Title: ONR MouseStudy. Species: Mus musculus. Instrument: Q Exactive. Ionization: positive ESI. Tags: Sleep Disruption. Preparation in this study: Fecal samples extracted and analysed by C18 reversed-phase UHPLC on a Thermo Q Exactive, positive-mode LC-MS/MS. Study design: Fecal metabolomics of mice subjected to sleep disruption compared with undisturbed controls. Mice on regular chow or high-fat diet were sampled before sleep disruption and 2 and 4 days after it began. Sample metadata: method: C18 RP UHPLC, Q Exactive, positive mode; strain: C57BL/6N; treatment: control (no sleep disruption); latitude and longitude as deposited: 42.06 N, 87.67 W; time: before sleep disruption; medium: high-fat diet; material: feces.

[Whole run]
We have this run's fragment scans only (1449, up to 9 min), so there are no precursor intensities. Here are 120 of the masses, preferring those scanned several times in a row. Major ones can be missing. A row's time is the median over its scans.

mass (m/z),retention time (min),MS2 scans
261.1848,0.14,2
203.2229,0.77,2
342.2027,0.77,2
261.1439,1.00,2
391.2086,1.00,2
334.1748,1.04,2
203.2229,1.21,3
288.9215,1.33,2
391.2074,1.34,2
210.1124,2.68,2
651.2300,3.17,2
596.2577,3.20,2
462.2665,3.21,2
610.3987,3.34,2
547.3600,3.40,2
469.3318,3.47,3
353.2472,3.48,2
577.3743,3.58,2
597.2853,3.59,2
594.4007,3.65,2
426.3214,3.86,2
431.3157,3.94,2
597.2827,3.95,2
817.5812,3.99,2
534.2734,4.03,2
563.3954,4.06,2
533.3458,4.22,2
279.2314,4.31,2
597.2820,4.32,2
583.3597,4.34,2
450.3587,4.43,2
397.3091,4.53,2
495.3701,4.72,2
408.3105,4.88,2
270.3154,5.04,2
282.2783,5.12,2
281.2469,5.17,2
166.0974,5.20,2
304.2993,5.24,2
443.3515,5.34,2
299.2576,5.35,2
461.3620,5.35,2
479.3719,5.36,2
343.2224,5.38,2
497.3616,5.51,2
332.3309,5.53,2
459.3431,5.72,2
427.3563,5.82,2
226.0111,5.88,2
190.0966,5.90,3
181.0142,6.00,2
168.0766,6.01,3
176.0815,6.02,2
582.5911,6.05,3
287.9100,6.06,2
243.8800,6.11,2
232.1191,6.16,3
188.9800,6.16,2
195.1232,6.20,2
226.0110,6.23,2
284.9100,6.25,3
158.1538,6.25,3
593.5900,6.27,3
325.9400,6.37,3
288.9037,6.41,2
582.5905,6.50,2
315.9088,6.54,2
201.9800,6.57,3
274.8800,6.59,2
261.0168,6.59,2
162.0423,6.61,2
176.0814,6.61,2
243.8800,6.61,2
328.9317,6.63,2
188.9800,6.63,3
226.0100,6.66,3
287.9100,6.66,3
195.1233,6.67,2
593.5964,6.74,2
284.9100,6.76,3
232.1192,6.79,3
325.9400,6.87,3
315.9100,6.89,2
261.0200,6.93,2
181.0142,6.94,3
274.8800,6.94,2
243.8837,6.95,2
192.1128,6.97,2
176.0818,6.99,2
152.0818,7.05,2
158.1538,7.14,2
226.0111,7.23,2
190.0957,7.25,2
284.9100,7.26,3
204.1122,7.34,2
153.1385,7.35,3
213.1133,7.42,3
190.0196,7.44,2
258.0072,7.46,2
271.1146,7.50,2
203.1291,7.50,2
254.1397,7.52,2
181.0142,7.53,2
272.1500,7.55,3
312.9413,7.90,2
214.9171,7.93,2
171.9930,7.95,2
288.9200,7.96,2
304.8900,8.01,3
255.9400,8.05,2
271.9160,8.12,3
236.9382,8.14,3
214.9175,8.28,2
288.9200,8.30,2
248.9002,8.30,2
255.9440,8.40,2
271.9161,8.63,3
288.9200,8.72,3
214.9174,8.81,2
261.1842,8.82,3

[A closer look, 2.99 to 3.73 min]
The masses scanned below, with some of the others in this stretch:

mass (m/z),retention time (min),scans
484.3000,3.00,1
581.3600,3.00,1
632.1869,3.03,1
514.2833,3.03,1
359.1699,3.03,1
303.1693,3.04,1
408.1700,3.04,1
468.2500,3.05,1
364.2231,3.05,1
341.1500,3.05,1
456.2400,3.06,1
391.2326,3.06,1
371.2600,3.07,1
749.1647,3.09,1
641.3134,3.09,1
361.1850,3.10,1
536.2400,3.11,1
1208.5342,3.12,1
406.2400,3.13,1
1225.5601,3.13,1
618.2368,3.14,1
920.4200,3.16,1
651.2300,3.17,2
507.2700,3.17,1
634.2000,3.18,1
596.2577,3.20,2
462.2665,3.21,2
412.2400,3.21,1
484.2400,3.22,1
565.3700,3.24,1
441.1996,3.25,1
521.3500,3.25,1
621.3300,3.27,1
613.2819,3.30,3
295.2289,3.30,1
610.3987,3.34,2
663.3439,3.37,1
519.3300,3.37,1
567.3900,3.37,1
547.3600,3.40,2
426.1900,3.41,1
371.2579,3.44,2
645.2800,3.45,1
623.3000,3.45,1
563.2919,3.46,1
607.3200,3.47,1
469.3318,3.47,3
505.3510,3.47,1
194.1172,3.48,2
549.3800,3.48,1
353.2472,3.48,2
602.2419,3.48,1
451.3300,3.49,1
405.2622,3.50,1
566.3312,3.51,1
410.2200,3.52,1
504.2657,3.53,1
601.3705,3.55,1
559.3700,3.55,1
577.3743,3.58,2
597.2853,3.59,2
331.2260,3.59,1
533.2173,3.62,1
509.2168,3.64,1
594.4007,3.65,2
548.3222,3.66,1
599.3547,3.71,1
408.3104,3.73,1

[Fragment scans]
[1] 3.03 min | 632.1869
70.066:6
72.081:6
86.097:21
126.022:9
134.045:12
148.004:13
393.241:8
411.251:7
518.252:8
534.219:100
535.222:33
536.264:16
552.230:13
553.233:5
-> Neutral losses: SO3 to 552.230. Fragments with one fitting formula: 86.097 C5H12N+, 72.081 C4H10N+, 70.066 C4H8N+. Often a marker: 86.097 (leucine or isoleucine immonium); isomers are possible. No formula scored well. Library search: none.

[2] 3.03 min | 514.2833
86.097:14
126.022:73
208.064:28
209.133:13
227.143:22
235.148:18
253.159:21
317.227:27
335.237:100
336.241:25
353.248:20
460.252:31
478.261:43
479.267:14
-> [M+H]+ of C26H43NO7S; best candidate, uncertain: 7-oxo-taurodeoxycholate, CC(CCC(=O)NCCS(=O)(=O)O)C1CCC2C3C(=O)CC4CC(O)CCC4(C)C3CC(O)C12C. (p = 0.54). Class: Steroids and steroid derivatives.
Annotated peaks:
  86.097 C5H12N+
  126.022 C2H8NO3S+
  208.064 C7H14NO4S+
  209.133 C16H17+
  227.143 C16H19O+
  235.148 C18H19+
  253.159 C18H21O+
  317.227 C24H29+
  335.237 C24H31O+
  353.248 C24H33O2+
  460.252 C26H38NO4S+ (3 H2O lost)
  478.261 C26H40NO5S+ (2 H2O lost)
Structure candidates for C26H43NO7S [M+H]+, most likely first:
  7-oxo-taurodeoxycholate, CC(CCC(=O)NCCS(=O)(=O)O)C1CCC2C3C(=O)CC4CC(O)CCC4(C)C3CC(O)C12C, p=0.54
  none of these, p=0.46

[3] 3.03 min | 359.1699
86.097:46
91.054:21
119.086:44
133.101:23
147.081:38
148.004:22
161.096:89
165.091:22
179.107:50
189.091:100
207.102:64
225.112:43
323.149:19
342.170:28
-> Neutral losses: 2 H2O to 323.149, C6H12O6 to 179.107. Fragments with one fitting formula: 133.101 C10H13+, 119.086 C9H11+, 91.054 C7H7+, 86.097 C5H12N+. Often a marker: 91.054 (benzyl or tropylium), 86.097 (leucine or isoleucine immonium); isomers are possible. Candidate ion formulas, none certain: C18H23N4O4+ 0.08. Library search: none.

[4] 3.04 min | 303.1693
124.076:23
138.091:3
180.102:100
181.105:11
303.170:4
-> Best ion formula, uncertain: C17H23N2O3+. (p = 0.53).
Annotated peaks:
  124.076 C7H10NO+
  180.102 C10H14NO2+
  303.170 precursor

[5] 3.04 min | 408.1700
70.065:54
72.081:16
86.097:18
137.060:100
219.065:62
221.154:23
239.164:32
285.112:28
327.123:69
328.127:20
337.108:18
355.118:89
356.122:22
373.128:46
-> Fragments with one fitting formula: 86.097 C5H12N+, 72.081 C4H10N+, 70.065 C4H8N+. Often a marker: 86.097 (leucine or isoleucine immonium), 70.065 (proline immonium); isomers are possible. No formula scored well. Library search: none.

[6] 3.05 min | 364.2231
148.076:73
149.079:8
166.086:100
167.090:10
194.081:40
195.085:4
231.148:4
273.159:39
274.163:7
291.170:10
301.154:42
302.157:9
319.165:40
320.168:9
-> Neutral losses: C2H7N to 319.165, C3H9NO2 to 273.159. Candidate ion formulas, none certain: C19H30N3O4+ 0.44. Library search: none.

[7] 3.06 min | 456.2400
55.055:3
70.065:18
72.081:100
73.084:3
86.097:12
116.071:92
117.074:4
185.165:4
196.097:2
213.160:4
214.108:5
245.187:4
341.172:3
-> Fragments with one fitting formula: 116.071 C5H10NO2+, 86.097 C5H12N+, 72.081 C4H10N+, 70.065 C4H8N+. Often a marker: 70.065 (proline immonium); isomers are possible. No formula scored well. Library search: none.

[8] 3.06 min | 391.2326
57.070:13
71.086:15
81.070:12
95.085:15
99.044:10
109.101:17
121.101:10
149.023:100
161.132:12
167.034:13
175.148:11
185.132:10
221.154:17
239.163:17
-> C19H35O8+; most likely C19H34O8 as [M+H]+. No structure assigned. (p = 0.77).
Annotated peaks:
  57.070 C4H9+
  71.086 C5H11+
  81.070 C6H9+
  95.085 C7H11+
  99.044 C5H7O2+
  109.101 C8H13+
  121.101 C9H13+
  149.023 C8H5O3+
  161.132 C12H17+
  167.034 C8H7O4+
  175.148 C13H19+
  185.132 C14H17+
  239.163 C14H23O3+

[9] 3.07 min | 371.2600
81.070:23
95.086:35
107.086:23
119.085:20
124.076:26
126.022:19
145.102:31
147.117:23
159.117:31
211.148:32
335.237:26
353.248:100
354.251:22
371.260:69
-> C24H35O3+; most likely C24H38O5 as [M+H-2H2O]+. No structure assigned. (p = 0.75).
Annotated peaks:
  81.070 C6H9+
  95.086 C7H11+
  107.086 C8H11+
  119.085 C9H11+
  145.102 C11H13+
  147.117 C11H15+
  159.117 C12H15+
  211.148 C16H19+
  335.237 C24H31O+ (2 H2O lost)
  353.248 C24H33O2+ (H2O lost)
  371.260 precursor
Structure candidates for C24H38O5 [M+H-2H2O]+, most likely first:
  CC(CCC(=O)O)C1CCC2C3C(=CC(O)C12C)C1(C)CCC(O)CC1CC3O, p=0.12
  CC(CCC(=O)O)C1CCC2C3C(=O)C(O)C4CC(O)CCC4(C)C3CCC12C, p=0.10
  CC(CCC(=O)O)C1CCC2C3C(O)C=C4CC(O)CCC4(C)C3C(O)CC12C, p=0.03
  none of these, p=0.75

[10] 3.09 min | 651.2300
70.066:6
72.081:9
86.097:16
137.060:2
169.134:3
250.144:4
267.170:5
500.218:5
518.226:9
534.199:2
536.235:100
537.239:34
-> Fragments with one fitting formula: 86.097 C5H12N+, 72.081 C4H10N+, 70.066 C4H8N+. Often a marker: 86.097 (leucine or isoleucine immonium); isomers are possible. No formula scored well. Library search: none.

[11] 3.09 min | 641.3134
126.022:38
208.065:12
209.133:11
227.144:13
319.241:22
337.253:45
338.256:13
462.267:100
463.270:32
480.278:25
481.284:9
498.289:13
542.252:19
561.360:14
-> Neutral losses: SO3 to 561.360. No formula scored well. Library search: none.

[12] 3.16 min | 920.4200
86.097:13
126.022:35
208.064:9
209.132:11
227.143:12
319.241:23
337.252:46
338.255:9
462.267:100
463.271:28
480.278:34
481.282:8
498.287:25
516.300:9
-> Fragments with one fitting formula: 86.097 C5H12N+. No formula scored well. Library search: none.

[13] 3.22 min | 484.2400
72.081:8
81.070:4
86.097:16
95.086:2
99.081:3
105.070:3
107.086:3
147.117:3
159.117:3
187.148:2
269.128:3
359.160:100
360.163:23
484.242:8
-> Best ion formula, uncertain: C26H34N3O6+. (p = 0.66).
Annotated peaks:
  72.081 C4H10N+
  86.097 C5H12N+
  359.160 C19H23N2O5+
  484.242 precursor

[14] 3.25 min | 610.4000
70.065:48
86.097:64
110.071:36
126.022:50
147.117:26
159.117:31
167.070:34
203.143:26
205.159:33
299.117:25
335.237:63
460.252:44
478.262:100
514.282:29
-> Fragments with one fitting formula: 159.117 C12H15+, 147.117 C11H15+, 86.097 C5H12N+, 70.065 C4H8N+. Often a marker: 86.097 (leucine or isoleucine immonium), 70.065 (proline immonium); isomers are possible. No formula scored well. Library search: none.

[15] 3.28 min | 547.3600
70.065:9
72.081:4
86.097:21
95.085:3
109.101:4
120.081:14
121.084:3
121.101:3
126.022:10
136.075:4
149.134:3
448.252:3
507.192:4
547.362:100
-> Fragments with one fitting formula: 121.101 C9H13+, 120.081 C8H10N+, 109.101 C8H13+, 95.085 C7H11+, 86.097 C5H12N+, 72.081 C4H10N+, 70.065 C4H8N+. Often a marker: 120.081 (phenylalanine immonium), 86.097 (leucine or isoleucine immonium), 70.065 (proline immonium); isomers are possible. No formula scored well. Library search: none.

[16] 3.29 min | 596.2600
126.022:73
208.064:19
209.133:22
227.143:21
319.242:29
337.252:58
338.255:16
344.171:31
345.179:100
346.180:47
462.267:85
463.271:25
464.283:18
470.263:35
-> Best ion formula, uncertain: C26H46NO10S2+. (p = 0.52).
Annotated peaks:
  126.022 C2H8NO3S+
  208.064 C7H14NO4S+
  209.133 C16H17+
  227.143 C16H19O+
  319.242 C24H31+
  337.252 C24H33O+
  462.267 C22H40NO9+
Structure candidates for C26H45NO10S2 [M+H]+, most likely first:
  3-Sulfocholyltaurine, CC(CCC(=O)NCCS(=O)(=O)O)C1CCC2C3C(O)CC4CC(OS(=O)(=O)O)CCC4(C)C3CC(O)C12C, p=0.35
  none of these, p=0.65

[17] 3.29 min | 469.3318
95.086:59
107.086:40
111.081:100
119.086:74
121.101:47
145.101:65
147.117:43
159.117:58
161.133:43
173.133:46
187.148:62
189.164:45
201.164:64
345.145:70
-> Fragments with one fitting formula: 173.133 C13H17+, 161.133 C12H17+, 159.117 C12H15+, 147.117 C11H15+, 145.101 C11H13+, 121.101 C9H13+, 119.086 C9H11+, 107.086 C8H11+, 95.086 C7H11+. No formula scored well. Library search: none.

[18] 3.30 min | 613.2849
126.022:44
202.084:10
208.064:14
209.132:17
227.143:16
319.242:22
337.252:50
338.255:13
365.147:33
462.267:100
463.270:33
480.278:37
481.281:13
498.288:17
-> [M+NH4]+ of C26H45NO10S2; a weak lead is 3-Sulfocholyltaurine, CC(CCC(=O)NCCS(=O)(=O)O)C1CCC2C3C(O)CC4CC(OS(=O)(=O)O)CCC4(C)C3CC(O)C12C or something close to it. (p = 0.52).
Annotated peaks:
  126.022 C2H8NO3S+
  208.064 C7H14NO4S+
  227.143 C16H19O+
  365.147 C16H29O5S2+
  462.267 C22H40NO9+
  480.278 C22H42NO10+
Structure candidates for C26H45NO10S2 [M+NH4]+, most likely first:
  3-Sulfocholyltaurine, CC(CCC(=O)NCCS(=O)(=O)O)C1CCC2C3C(O)CC4CC(OS(=O)(=O)O)CCC4(C)C3CC(O)C12C, p=0.28
  CC(CCC(=O)NCCS(=O)(=O)O)C1CCC2C3C(OS(=O)(=O)O)CC4CC(O)CCC4(C)C3CC(O)C12C, p=0.14
  CC(CCC(=O)NCCS(=O)(=O)O)C1CCC2C3C(O)CC4CC(O)CCC4(C)C3CC(OS(=O)(=O)O)C12C (in silico), p=0.03
  none of these, p=0.55

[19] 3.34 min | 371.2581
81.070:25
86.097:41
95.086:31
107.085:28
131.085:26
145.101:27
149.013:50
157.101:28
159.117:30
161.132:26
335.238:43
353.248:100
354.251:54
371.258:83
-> Neutral losses: H2O to 353.248, 2 H2O to 335.238. Fragments with one fitting formula: 161.132 C12H17+, 159.117 C12H15+, 157.101 C12H13+, 145.101 C11H13+, 131.085 C10H11+, 107.085 C8H11+, 95.086 C7H11+, 86.097 C5H12N+, 81.070 C6H9+. Often a marker: 86.097 (leucine or isoleucine immonium); isomers are possible. No formula scored well. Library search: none.

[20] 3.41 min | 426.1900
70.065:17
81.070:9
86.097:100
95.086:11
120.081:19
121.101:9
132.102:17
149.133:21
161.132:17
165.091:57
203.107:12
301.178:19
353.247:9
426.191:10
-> Candidate ion formulas, none certain: C24H28NO6+ 0.55. If right, neutral C24H27NO6, [M+H]+. Assuming C24H28NO6+: fragments: 301.178 C19H25O3+, 203.107 C13H15O2+, 165.091 C10H13O2+, 161.132 C12H17+, 149.133 C11H17+, 132.102 C6H14NO2+, 121.101 C9H13+, 120.081 C8H10N+, 95.086 C7H11+, 86.097 C5H12N+, 81.070 C6H9+, 70.065 C4H8N+. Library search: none.

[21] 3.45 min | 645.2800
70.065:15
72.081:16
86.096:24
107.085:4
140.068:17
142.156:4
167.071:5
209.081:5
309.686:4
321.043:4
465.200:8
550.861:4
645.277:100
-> Fragments with one fitting formula: 107.085 C8H11+, 86.096 C5H12N+, 72.081 C4H10N+, 70.065 C4H8N+. Often a marker: 86.096 (leucine or isoleucine immonium), 70.065 (proline immonium); isomers are possible. No formula scored well. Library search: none.

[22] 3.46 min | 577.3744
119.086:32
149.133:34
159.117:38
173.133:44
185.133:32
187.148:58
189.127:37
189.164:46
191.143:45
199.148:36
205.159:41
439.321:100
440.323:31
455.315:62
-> Candidate ion formulas, none certain: C33H53O8+ 0.61. Assuming C33H53O8+: fragments: 455.315 C29H43O4+, 439.321 C29H43O3+, 205.159 C14H21O+, 199.148 C15H19+, 191.143 C13H19O+, 189.164 C14H21+, 189.127 C13H17O+, 187.148 C14H19+, 185.133 C14H17+, 173.133 C13H17+, 159.117 C12H15+, 149.133 C11H17+, 119.086 C9H11+. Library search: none. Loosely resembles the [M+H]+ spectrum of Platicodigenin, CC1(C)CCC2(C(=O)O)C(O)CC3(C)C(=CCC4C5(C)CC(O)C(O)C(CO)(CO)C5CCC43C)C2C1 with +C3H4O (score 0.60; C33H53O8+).

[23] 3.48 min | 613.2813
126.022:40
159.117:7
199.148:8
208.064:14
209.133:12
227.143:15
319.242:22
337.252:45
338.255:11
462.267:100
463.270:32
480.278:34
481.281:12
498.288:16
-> [M+NH4]+ of C26H45NO10S2; a weak lead is 3-Sulfocholyltaurine, CC(CCC(=O)NCCS(=O)(=O)O)C1CCC2C3C(O)CC4CC(OS(=O)(=O)O)CCC4(C)C3CC(O)C12C or something close to it. (p = 0.52).
Annotated peaks:
  126.022 C2H8NO3S+
  159.117 C12H15+
  199.148 C15H19+
  208.064 C7H14NO4S+
  227.143 C16H19O+
  462.267 C22H40NO9+
  480.278 C22H42NO10+
Structure candidates for C26H45NO10S2 [M+NH4]+, most likely first:
  3-Sulfocholyltaurine, CC(CCC(=O)NCCS(=O)(=O)O)C1CCC2C3C(O)CC4CC(OS(=O)(=O)O)CCC4(C)C3CC(O)C12C, p=0.28
  CC(CCC(=O)NCCS(=O)(=O)O)C1CCC2C3C(OS(=O)(=O)O)CC4CC(O)CCC4(C)C3CC(O)C12C, p=0.14
  CC(CCC(=O)NCCS(=O)(=O)O)C1CCC2C3C(O)CC4CC(O)CCC4(C)C3CC(OS(=O)(=O)O)C12C (in silico), p=0.03
  none of these, p=0.55

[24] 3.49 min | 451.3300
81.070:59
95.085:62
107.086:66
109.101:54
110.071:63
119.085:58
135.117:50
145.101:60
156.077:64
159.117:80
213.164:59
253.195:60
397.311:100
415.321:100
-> Fragments with one fitting formula: 159.117 C12H15+, 145.101 C11H13+, 135.117 C10H15+, 119.085 C9H11+, 109.101 C8H13+, 107.086 C8H11+, 95.085 C7H11+, 81.070 C6H9+. No formula scored well. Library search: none.

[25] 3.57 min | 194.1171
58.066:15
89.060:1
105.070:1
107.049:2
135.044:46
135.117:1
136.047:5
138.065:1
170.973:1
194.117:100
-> C11H16NO2+; most likely C11H16NO2 as [M]+. No structure assigned. (p = 0.86).
Annotated peaks:
  58.066 C3H8N+
  107.049 C7H7O+ (C4H9NO lost)
  135.044 C8H7O2+ (C3H9N lost)
  194.117 precursor
Structure candidates for C11H16NO2 [M]+, most likely first:
  (4-carboxyphenyl)methyl-trimethylazanium, C[N+](C)(C)Cc1ccc(C(=O)O)cc1, p=0.56
  (3-carboxyphenyl)methyl-trimethylazanium, C[N+](C)(C)Cc1cccc(C(=O)O)c1, p=0.06
  none of these, p=0.38

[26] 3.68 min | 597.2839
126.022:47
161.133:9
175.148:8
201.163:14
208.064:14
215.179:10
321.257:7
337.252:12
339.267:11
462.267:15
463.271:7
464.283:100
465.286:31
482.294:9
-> Likely Taurochenodeoxycholic acid 3-sulfate, CC(CCC(=O)NCCS(=O)(=O)O)C1CCC2C3C(O)CC4CC(OS(=O)(=O)O)CCC4(C)C3CCC12C or a close isomer (C26H45NO9S2, [M+NH4]+). A better scan would help confirm this. (p = 0.79).
Annotated peaks:
  126.022 C2H8NO3S+
  161.133 C12H17+
  175.148 C13H19+
  201.163 C15H21+
  208.064 C7H14NO4S+
  215.179 C16H23+
  339.267 C24H35O+
  462.267 C22H40NO9+
Structure candidates for C26H45NO9S2 [M+NH4]+, most likely first:
  Taurochenodeoxycholic acid 3-sulfate, CC(CCC(=O)NCCS(=O)(=O)O)C1CCC2C3C(O)CC4CC(OS(=O)(=O)O)CCC4(C)C3CCC12C, p=0.31
  Taurochenodeoxycholic acid 7-sulfate, CC(CCC(=O)NCCS(=O)(=O)O)C1CCC2C3C(OS(=O)(=O)O)CC4CC(O)CCC4(C)C3CCC12C, p=0.10
  taurodeoxycholic acid 3-sulfate, CC(CCC(=O)NCCS(=O)(=O)O)C1CCC2C3CCC4CC(OS(=O)(=O)O)CCC4(C)C3CC(O)C12C, p=0.07
  none of these, p=0.52

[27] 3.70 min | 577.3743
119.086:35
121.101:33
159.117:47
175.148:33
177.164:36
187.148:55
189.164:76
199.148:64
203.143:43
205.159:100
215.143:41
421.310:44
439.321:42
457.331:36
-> Best ion formula, uncertain: C33H53O8+. (p = 0.65).
Annotated peaks:
  119.086 C9H11+
  121.101 C9H13+
  159.117 C12H15+
  175.148 C13H19+
  177.164 C13H21+
  187.148 C14H19+
  189.164 C14H21+
  199.148 C15H19+
  203.143 C14H19O+
  205.159 C14H21O+
  215.143 C15H19O+
  439.321 C29H43O3+
  457.331 C29H45O4+

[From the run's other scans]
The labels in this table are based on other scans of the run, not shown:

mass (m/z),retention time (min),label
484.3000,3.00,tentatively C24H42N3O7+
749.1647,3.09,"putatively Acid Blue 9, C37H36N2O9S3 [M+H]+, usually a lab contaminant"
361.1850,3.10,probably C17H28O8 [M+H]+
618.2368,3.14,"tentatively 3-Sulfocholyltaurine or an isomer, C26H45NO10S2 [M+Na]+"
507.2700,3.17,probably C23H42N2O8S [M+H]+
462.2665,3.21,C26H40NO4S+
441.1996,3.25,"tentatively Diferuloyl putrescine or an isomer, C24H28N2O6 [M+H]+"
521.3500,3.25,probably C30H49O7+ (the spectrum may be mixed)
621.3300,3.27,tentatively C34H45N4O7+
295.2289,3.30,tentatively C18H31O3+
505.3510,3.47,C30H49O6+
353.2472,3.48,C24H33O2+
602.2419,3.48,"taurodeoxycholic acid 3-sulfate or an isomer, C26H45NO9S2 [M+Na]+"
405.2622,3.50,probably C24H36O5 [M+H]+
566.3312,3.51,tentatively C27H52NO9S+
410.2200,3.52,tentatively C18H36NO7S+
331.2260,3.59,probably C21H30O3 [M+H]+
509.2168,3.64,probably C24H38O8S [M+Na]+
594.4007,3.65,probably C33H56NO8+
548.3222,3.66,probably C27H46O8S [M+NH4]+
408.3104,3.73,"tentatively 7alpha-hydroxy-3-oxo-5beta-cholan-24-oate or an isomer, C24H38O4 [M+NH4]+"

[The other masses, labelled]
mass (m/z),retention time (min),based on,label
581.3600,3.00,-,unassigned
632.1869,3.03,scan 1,unassigned
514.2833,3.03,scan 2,"tentatively 7-oxo-taurodeoxycholate, C26H43NO7S [M+H]+"
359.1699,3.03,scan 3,unassigned
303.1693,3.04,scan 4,tentatively C17H23N2O3+
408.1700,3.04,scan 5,unassigned
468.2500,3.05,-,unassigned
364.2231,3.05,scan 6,unassigned
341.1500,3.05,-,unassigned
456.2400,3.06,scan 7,unassigned
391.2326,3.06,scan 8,probably C19H34O8 [M+H]+
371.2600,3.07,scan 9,probably C24H38O5 [M+H-2H2O]+
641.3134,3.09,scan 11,unassigned
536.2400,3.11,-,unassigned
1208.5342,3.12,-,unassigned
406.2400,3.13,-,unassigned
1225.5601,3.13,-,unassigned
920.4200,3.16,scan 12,unassigned
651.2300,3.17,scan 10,unassigned
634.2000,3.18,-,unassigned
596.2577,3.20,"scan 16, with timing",probably [M+H]+ of the molecule that gives 618.2368 (tentatively 3-Sulfocholyltaurine or an isomer)
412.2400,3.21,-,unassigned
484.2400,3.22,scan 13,tentatively C26H34N3O6+
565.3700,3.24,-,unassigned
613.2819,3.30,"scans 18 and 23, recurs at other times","tentatively 3-Sulfocholyltaurine or an isomer, C26H45NO10S2 [M+NH4]+ (perhaps background, or a peak's tail)"
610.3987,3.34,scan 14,unassigned
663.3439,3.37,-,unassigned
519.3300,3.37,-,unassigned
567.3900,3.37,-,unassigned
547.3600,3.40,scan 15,unassigned
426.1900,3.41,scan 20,unassigned
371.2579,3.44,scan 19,unassigned
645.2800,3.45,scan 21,unassigned
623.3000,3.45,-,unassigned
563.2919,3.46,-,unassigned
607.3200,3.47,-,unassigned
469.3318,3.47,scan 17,unassigned
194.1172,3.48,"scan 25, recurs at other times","probably C11H16NO2 [M]+ (perhaps background, or a peak's tail)"
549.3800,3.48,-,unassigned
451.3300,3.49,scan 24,unassigned
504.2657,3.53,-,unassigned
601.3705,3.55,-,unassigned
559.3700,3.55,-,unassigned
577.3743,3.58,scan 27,tentatively C33H53O8+
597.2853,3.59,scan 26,"likely Taurochenodeoxycholic acid 3-sulfate or an isomer, C26H45NO9S2 [M+NH4]+"
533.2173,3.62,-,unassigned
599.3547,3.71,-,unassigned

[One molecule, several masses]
- At 3.14 min, 2 masses probably come from one molecule, tentatively 3-Sulfocholyltaurine or an isomer (C26H45NO10S2): 618.2368 [M+Na]+ and 596.2577 [M+H]+.